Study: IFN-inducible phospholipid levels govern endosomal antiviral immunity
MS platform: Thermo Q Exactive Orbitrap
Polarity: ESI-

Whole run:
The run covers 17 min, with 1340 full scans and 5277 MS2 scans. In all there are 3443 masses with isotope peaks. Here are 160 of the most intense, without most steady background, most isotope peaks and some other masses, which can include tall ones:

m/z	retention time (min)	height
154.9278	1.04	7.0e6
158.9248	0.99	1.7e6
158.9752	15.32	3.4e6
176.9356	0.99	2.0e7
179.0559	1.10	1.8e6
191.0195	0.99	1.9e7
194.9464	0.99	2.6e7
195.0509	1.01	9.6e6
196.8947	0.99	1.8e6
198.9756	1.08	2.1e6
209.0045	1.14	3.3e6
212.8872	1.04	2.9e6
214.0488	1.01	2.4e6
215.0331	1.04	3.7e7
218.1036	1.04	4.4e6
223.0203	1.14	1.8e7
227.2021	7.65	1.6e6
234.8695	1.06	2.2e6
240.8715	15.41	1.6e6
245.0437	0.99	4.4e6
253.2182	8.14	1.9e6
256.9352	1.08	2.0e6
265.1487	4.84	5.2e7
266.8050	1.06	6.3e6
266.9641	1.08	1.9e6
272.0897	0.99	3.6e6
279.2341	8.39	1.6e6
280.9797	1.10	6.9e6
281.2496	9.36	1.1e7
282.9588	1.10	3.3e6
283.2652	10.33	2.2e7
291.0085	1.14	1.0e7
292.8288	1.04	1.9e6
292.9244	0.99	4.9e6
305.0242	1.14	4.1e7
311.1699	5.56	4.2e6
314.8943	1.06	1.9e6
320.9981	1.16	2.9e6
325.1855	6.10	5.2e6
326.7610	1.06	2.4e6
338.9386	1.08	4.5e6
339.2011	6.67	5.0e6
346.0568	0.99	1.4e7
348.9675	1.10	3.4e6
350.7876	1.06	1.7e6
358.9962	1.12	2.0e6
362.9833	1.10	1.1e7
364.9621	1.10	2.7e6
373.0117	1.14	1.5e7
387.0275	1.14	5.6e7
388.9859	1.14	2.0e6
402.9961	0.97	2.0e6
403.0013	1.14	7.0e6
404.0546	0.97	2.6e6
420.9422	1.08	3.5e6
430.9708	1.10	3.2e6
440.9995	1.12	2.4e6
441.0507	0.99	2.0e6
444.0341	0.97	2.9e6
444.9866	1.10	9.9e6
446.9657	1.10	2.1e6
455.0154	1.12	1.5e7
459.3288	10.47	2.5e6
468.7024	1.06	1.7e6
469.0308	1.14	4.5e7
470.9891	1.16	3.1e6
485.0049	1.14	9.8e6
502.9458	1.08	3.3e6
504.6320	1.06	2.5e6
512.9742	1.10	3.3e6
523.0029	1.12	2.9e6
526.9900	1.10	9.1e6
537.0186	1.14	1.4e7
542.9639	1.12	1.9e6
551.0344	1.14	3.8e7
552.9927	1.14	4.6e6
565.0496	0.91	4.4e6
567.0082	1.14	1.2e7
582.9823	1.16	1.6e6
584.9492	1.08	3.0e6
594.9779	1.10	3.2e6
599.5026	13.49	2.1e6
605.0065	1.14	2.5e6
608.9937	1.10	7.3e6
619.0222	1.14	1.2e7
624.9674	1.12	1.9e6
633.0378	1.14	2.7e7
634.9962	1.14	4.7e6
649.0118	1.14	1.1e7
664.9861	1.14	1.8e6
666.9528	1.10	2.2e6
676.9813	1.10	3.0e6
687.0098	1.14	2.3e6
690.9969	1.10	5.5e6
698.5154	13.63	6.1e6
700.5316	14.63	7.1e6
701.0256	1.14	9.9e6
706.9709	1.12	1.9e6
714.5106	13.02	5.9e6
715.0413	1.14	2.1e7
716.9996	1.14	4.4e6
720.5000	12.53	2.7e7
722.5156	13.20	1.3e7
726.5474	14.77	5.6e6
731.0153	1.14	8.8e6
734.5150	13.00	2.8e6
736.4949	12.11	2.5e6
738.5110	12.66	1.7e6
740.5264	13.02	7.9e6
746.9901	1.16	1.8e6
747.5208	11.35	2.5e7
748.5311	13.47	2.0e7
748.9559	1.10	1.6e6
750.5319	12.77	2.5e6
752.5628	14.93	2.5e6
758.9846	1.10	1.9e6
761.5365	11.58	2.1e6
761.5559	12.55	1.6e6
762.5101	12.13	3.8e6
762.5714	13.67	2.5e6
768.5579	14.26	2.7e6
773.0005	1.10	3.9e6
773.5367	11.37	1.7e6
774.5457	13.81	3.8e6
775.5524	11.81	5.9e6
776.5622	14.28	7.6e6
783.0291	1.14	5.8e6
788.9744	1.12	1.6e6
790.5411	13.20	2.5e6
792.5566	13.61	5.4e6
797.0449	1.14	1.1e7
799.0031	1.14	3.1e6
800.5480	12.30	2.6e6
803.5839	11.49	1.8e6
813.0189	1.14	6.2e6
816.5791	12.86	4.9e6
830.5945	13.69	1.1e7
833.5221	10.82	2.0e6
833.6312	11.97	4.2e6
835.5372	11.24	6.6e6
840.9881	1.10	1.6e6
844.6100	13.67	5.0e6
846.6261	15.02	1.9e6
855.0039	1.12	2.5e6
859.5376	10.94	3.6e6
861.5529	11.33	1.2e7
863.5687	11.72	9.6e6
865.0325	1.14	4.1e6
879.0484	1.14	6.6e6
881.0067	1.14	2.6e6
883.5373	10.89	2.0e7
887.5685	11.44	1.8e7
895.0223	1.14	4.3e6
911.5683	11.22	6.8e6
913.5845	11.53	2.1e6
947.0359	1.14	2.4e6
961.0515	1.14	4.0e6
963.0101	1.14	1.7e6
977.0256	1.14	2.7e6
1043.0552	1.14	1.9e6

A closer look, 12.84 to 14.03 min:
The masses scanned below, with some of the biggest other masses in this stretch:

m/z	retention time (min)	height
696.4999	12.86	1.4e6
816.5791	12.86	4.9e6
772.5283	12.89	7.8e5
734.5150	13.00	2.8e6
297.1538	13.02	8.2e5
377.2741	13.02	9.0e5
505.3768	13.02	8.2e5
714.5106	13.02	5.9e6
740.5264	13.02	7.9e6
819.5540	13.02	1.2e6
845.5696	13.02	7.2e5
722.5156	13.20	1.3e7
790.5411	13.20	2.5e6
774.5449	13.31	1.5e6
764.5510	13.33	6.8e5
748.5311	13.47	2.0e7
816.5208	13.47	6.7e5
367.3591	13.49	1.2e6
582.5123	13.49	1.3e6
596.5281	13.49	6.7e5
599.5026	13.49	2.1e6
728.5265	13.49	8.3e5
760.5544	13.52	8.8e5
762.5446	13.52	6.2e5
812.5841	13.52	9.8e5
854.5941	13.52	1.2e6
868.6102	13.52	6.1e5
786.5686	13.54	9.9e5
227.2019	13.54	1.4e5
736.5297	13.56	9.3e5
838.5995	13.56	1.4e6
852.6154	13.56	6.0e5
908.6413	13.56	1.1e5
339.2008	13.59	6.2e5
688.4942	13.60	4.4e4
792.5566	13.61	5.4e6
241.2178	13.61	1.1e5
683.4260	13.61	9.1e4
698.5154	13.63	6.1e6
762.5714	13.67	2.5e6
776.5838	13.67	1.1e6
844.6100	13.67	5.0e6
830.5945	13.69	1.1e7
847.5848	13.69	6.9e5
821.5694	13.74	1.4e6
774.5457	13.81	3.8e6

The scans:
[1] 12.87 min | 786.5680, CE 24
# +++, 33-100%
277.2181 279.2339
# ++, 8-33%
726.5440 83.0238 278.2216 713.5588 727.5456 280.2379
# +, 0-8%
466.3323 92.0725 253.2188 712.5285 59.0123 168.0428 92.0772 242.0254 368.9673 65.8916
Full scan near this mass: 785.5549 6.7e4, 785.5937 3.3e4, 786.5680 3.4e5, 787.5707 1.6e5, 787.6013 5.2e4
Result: C43H81NO9P-; most likely C42H80NO7P as [M+HCOO]-. No structure assigned.
Assigned peaks: 92.0725 C3H10NO2-; 253.2188 C16H29O2-; 277.2181 C18H29O2-; 279.2339 C18H31O2-; 466.3323 C23H49NO6P-; 712.5285 C40H75NO7P- loss of C3H6O2; 726.5440 C41H77NO7P- loss of C2H4O2

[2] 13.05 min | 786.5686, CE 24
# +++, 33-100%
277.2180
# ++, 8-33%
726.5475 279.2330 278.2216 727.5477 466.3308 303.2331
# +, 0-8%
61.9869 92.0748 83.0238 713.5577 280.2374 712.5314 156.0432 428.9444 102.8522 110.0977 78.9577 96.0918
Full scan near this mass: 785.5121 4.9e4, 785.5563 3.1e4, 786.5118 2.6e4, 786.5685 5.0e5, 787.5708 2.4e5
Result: C43H81NO9P-; most likely C42H80NO7P as [M+HCOO]-. No structure assigned. Class: Glycerophospholipids.
Assigned peaks: 277.2180 C18H29O2-; 279.2330 C18H31O2-; 303.2331 C20H31O2-; 466.3308 C23H49NO6P-; 726.5475 C41H77NO7P- loss of C2H4O2

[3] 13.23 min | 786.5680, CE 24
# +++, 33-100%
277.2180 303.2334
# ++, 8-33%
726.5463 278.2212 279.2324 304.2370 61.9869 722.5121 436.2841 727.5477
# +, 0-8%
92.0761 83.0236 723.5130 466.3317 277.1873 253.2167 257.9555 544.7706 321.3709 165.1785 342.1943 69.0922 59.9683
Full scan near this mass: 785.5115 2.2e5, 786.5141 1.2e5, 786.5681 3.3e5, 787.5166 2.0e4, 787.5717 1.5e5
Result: Composition C43H81NO9P-; not identified further. Class: Glycerophospholipids.
Assigned peaks: 277.2180 C18H29O2-; 303.2334 C20H31O2-; 436.2841 C21H43NO6P-; 466.3317 C23H49NO6P-; 726.5463 C41H77NO7P- loss of C2H4O2

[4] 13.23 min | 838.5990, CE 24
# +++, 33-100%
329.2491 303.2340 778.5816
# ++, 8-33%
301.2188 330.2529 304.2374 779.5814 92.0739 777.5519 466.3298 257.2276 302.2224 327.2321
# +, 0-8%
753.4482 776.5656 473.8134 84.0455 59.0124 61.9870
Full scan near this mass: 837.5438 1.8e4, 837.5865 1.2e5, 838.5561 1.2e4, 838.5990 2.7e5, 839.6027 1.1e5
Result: C47H85NO9P-; most likely C46H84NO7P as [M+HCOO]-. No structure assigned. Class: Glycerophospholipids.
Assigned peaks: 84.0455 C4H6NO-; 257.2276 C19H29-; 301.2188 C20H29O2-; 303.2340 C20H31O2-; 327.2321 C15H36O5P-; 329.2491 C22H33O2-; 466.3298 C27H46O6-•

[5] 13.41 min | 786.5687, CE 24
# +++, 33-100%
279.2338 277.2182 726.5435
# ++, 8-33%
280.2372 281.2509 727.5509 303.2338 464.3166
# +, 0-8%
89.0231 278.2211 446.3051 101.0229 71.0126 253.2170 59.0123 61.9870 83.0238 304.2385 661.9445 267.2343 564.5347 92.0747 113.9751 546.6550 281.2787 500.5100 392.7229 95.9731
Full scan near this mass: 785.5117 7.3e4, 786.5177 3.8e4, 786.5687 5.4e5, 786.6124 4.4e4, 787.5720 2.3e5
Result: C43H81NO9P-; most likely C42H80NO7P as [M+HCOO]-. No structure assigned.
Assigned peaks: 253.2170 C16H29O2-; 277.2182 C18H29O2-; 279.2338 C18H31O2-; 303.2338 C20H31O2-; 446.3051 C23H45NO5P-; 464.3166 C23H47NO6P-

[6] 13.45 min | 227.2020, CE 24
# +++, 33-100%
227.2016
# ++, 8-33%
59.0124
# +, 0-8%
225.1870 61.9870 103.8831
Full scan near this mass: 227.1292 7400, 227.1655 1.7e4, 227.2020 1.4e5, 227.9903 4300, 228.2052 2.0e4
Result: Best ion formula, uncertain: C14H27O2-.

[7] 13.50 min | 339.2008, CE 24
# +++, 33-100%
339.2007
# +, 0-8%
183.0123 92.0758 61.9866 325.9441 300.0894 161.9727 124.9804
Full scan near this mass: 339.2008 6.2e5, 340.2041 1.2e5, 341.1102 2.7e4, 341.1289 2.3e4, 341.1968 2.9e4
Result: Best ion formula, uncertain: C19H31O3S-. This scan alone may not settle the call.

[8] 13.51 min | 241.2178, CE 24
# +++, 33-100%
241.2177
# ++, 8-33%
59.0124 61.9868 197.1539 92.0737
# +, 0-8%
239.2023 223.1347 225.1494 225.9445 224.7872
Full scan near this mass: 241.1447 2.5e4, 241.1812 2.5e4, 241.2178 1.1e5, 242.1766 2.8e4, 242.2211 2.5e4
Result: Composition C15H29O2-; not identified further. Possibly formed in the source.

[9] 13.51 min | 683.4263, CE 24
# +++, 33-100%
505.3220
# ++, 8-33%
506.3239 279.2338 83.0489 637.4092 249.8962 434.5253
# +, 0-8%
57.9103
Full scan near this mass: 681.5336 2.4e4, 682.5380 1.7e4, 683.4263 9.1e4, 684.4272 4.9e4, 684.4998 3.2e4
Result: Ranked ion formulas (unconfirmed): C34H59N4O10- 0.20. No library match.

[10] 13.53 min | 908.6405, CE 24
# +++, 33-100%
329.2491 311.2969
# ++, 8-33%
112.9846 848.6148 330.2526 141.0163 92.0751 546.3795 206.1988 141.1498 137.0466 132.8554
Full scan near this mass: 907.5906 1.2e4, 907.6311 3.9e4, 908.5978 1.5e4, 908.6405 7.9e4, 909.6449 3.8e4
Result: The fragments point to phosphatidylcholine: PC 20:0_22:5, C50H90NO8P, [M+HCOO]-.
Assigned peaks: 137.0466 C4H9O5-; 311.2969 C20H39O2-; 329.2491 C22H33O2-; 546.3795 C25H57NO9P-

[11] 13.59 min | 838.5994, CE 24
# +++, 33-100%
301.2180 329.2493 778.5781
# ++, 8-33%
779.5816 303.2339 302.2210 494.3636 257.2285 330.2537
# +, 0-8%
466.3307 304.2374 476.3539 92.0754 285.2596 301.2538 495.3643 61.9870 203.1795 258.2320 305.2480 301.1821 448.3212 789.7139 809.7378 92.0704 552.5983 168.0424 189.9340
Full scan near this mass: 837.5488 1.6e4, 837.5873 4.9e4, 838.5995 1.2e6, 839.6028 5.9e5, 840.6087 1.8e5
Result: C47H85NO9P-; most likely C46H84NO7P as [M+HCOO]-. No structure assigned.
Assigned peaks: 257.2285 C19H29-; 301.2180 C20H29O2-; 303.2339 C20H31O2-; 329.2493 C22H33O2-; 466.3307 C23H49NO6P-; 494.3636 C25H53NO6P-; 778.5781 C45H81NO7P- loss of C2H4O2

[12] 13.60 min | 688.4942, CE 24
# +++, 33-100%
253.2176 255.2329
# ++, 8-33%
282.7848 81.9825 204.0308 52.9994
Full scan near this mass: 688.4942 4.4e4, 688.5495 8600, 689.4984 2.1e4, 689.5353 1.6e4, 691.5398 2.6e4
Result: Lipid PE 32:1 (C37H72NO8P, [M-H]-); chains and positions are not fixed.
Assigned peaks: 204.0308 C10H6NO4-; 253.2176 C16H29O2-; 255.2329 C16H31O2-

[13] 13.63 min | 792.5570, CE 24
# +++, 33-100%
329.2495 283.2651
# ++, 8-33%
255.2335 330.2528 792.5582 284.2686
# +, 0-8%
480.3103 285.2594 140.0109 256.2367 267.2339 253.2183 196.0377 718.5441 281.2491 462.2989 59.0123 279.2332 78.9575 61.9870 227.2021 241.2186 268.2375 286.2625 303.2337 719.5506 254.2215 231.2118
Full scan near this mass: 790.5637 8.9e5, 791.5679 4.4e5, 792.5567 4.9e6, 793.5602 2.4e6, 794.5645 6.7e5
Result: Lipid: PE 18:0_22:5 (C45H80NO8P, [M-H]-).
Assigned peaks: 255.2335 C16H31O2-; 283.2651 C18H35O2-; 285.2594 C21H33-; 329.2495 C22H33O2-; 480.3103 C23H47NO7P-; 792.5582 precursor

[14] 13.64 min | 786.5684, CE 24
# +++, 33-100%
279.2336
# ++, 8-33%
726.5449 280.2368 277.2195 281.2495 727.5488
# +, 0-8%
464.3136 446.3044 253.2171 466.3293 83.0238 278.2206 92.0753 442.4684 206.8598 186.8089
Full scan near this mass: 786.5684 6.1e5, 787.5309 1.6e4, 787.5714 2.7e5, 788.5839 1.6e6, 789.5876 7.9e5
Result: C43H81NO9P-; most likely C42H80NO7P as [M+HCOO]-. No structure assigned. Class: Glycerophospholipids.
Assigned peaks: 279.2336 C18H31O2-; 281.2495 C18H33O2-; 446.3044 C23H45NO5P-; 726.5449 C41H77NO7P- loss of C2H4O2

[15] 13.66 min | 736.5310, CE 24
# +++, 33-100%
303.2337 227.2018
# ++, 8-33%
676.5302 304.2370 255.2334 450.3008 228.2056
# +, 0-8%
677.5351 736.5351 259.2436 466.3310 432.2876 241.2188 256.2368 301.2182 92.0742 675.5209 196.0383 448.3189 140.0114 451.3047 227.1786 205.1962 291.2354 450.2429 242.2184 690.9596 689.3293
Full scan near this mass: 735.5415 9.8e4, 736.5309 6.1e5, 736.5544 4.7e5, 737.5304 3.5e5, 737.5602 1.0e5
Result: C42H75NO7P-; most likely C42H76NO7P as [M-H]-. No structure assigned.
Assigned peaks: 227.2018 C14H27O2-; 255.2334 C16H31O2-; 259.2436 C19H31-; 303.2337 C20H31O2-; 450.3008 C22H45NO6P-; 736.5351 precursor

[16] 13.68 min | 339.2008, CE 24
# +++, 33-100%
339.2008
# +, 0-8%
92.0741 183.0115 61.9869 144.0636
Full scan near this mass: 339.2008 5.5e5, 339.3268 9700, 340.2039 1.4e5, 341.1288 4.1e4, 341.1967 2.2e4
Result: Best ion formula, uncertain: C19H31O3S-. This scan alone may not settle the call.

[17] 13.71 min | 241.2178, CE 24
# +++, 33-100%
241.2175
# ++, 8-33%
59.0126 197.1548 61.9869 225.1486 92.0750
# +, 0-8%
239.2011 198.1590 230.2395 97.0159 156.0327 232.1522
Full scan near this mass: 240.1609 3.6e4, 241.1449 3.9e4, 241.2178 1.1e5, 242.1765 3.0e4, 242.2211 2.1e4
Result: Composition C15H29O2-; not identified further. Possibly formed in the source.

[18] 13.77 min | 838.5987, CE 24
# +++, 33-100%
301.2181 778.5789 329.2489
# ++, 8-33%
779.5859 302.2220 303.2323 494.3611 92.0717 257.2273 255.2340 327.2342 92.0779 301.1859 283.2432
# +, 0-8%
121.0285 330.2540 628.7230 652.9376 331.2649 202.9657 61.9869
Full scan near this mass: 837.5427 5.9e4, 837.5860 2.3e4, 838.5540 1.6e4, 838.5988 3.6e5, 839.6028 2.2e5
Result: C47H85NO9P-; most likely C46H84NO7P as [M+HCOO]-. No structure assigned. Class: Glycerophospholipids.
Assigned peaks: 92.0717 C3H10NO2-; 255.2340 C16H31O2-; 257.2273 C19H29-; 283.2432 C21H31-; 301.2181 C20H29O2-; 327.2342 C22H31O2-; 329.2489 C22H33O2-; 331.2649 C22H35O2-; 494.3611 C29H50O6-•; 778.5789 C45H81NO7P- loss of C2H4O2; 779.5859 C45H82NO7P-•

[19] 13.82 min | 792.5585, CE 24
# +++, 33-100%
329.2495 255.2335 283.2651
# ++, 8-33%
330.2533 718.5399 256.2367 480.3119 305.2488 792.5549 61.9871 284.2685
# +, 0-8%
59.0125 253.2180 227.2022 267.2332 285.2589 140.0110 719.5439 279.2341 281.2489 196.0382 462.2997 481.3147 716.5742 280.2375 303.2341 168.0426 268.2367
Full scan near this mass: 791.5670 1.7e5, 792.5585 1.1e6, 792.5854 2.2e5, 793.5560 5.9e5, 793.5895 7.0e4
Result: phosphatidylethanolamine; PE 18:0_22:5; C45H80NO8P; [M-H]-.
Assigned peaks: 196.0382 C5H11NO5P-; 227.2022 C14H27O2-; 253.2180 C16H29O2-; 255.2335 C16H31O2-; 267.2332 C17H31O2-; 279.2341 C18H31O2-; 281.2489 C18H33O2-; 283.2651 C18H35O2-; 285.2589 C21H33-; 305.2488 C20H33O2-; 329.2495 C22H33O2-; 480.3119 C23H47NO7P-; 792.5549 precursor

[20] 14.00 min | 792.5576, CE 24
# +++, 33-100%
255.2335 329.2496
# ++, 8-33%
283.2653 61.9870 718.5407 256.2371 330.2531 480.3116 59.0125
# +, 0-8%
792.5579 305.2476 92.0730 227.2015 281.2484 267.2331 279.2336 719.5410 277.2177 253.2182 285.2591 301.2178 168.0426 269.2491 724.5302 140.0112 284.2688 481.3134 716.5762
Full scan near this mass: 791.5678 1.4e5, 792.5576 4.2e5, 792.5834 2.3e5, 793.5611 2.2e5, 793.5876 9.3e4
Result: phosphatidylethanolamine; PE 18:0_22:5; C45H80NO8P; [M-H]-. Chain lengths come from the fragments; sn-positions and double-bond positions are open.
Assigned peaks: 168.0426 C4H11NO4P-; 227.2015 C14H27O2-; 253.2182 C16H29O2-; 255.2335 C16H31O2-; 267.2331 C17H31O2-; 269.2491 C17H33O2-; 277.2177 C18H29O2-; 279.2336 C18H31O2-; 281.2484 C18H33O2-; 283.2653 C18H35O2-; 285.2591 C21H33-; 301.2178 C20H29O2-; 329.2496 C22H33O2-; 480.3116 C23H47NO7P-; 719.5410 C43H76O6P- loss of C2H3NO2; 792.5579 precursor

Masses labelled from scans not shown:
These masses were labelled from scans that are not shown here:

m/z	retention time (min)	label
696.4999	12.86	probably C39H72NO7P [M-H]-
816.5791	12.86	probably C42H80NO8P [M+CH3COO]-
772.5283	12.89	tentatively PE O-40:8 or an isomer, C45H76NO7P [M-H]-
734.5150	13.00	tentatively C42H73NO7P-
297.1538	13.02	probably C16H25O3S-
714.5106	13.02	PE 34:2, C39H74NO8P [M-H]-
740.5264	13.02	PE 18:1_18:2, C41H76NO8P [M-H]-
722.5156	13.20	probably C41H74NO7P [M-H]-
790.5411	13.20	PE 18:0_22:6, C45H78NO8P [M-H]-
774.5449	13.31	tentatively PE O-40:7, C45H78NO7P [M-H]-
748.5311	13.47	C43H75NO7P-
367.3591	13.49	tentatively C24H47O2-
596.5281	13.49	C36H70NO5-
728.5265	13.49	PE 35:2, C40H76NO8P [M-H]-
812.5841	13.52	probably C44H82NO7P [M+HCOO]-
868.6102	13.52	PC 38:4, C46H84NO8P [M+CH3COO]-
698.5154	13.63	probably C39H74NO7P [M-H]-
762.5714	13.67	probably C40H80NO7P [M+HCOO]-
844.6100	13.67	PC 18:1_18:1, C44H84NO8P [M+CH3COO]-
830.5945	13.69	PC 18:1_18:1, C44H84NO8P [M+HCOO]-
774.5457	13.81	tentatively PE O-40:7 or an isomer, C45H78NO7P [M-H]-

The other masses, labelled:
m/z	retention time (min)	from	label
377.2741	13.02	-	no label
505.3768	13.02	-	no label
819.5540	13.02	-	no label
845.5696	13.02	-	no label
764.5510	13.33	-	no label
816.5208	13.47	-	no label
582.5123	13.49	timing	probably [M+HCOO]- of the molecule that gives 596.5281 (C34H67NO3)
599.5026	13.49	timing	probably [M+NO3]- of the molecule that gives 596.5281 (C34H67NO3)
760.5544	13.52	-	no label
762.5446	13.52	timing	probably [M+Na-2H]- of the molecule that gives 786.5686 (C42H80NO7P)
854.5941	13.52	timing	probably [M+HCOO]- of the molecule that gives 868.6102 (PC 38:4)
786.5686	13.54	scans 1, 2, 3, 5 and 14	probably C42H80NO7P [M+HCOO]-
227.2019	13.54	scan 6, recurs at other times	tentatively C14H27O2- (perhaps background, or a peak's tail)
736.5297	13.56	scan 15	probably C42H76NO7P [M-H]-
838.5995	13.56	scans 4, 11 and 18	probably C46H84NO7P [M+HCOO]-
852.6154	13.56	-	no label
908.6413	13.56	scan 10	PC 20:0_22:5, C50H90NO8P [M+HCOO]-
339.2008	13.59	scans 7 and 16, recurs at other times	tentatively C19H31O3S- (perhaps background, or a peak's tail)
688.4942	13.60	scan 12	PE 32:1, C37H72NO8P [M-H]-
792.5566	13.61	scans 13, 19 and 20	PE 18:0_22:5, C45H80NO8P [M-H]-
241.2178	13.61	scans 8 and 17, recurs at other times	probably C15H29O2- (perhaps background, or a peak's tail)
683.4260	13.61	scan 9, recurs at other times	no label (perhaps background, or a peak's tail)
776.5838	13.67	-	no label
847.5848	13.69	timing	probably [M+NO3]- of the molecule that gives 830.5945 (PC 18:1_18:1)
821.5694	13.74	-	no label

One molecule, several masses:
- At 13.49 min, 3 masses probably come from one molecule, C34H67NO3: 596.5281 [M+CH3COO]-, 582.5123 [M+HCOO]- and 599.5026 [M+NO3]-.
- At 13.52 min, 2 masses probably come from one molecule, PC 38:4 (C46H84NO8P): 868.6102 [M+CH3COO]- and 854.5941 [M+HCOO]-.
- At 13.54 min, 2 masses probably come from one molecule, C42H80NO7P: 786.5686 [M+HCOO]- and 762.5446 [M+Na-2H]-.
- At 13.69 min, 2 masses probably come from one molecule, PC 18:1_18:1 (C44H84NO8P): 830.5945 [M+HCOO]- and 847.5848 [M+NO3]-.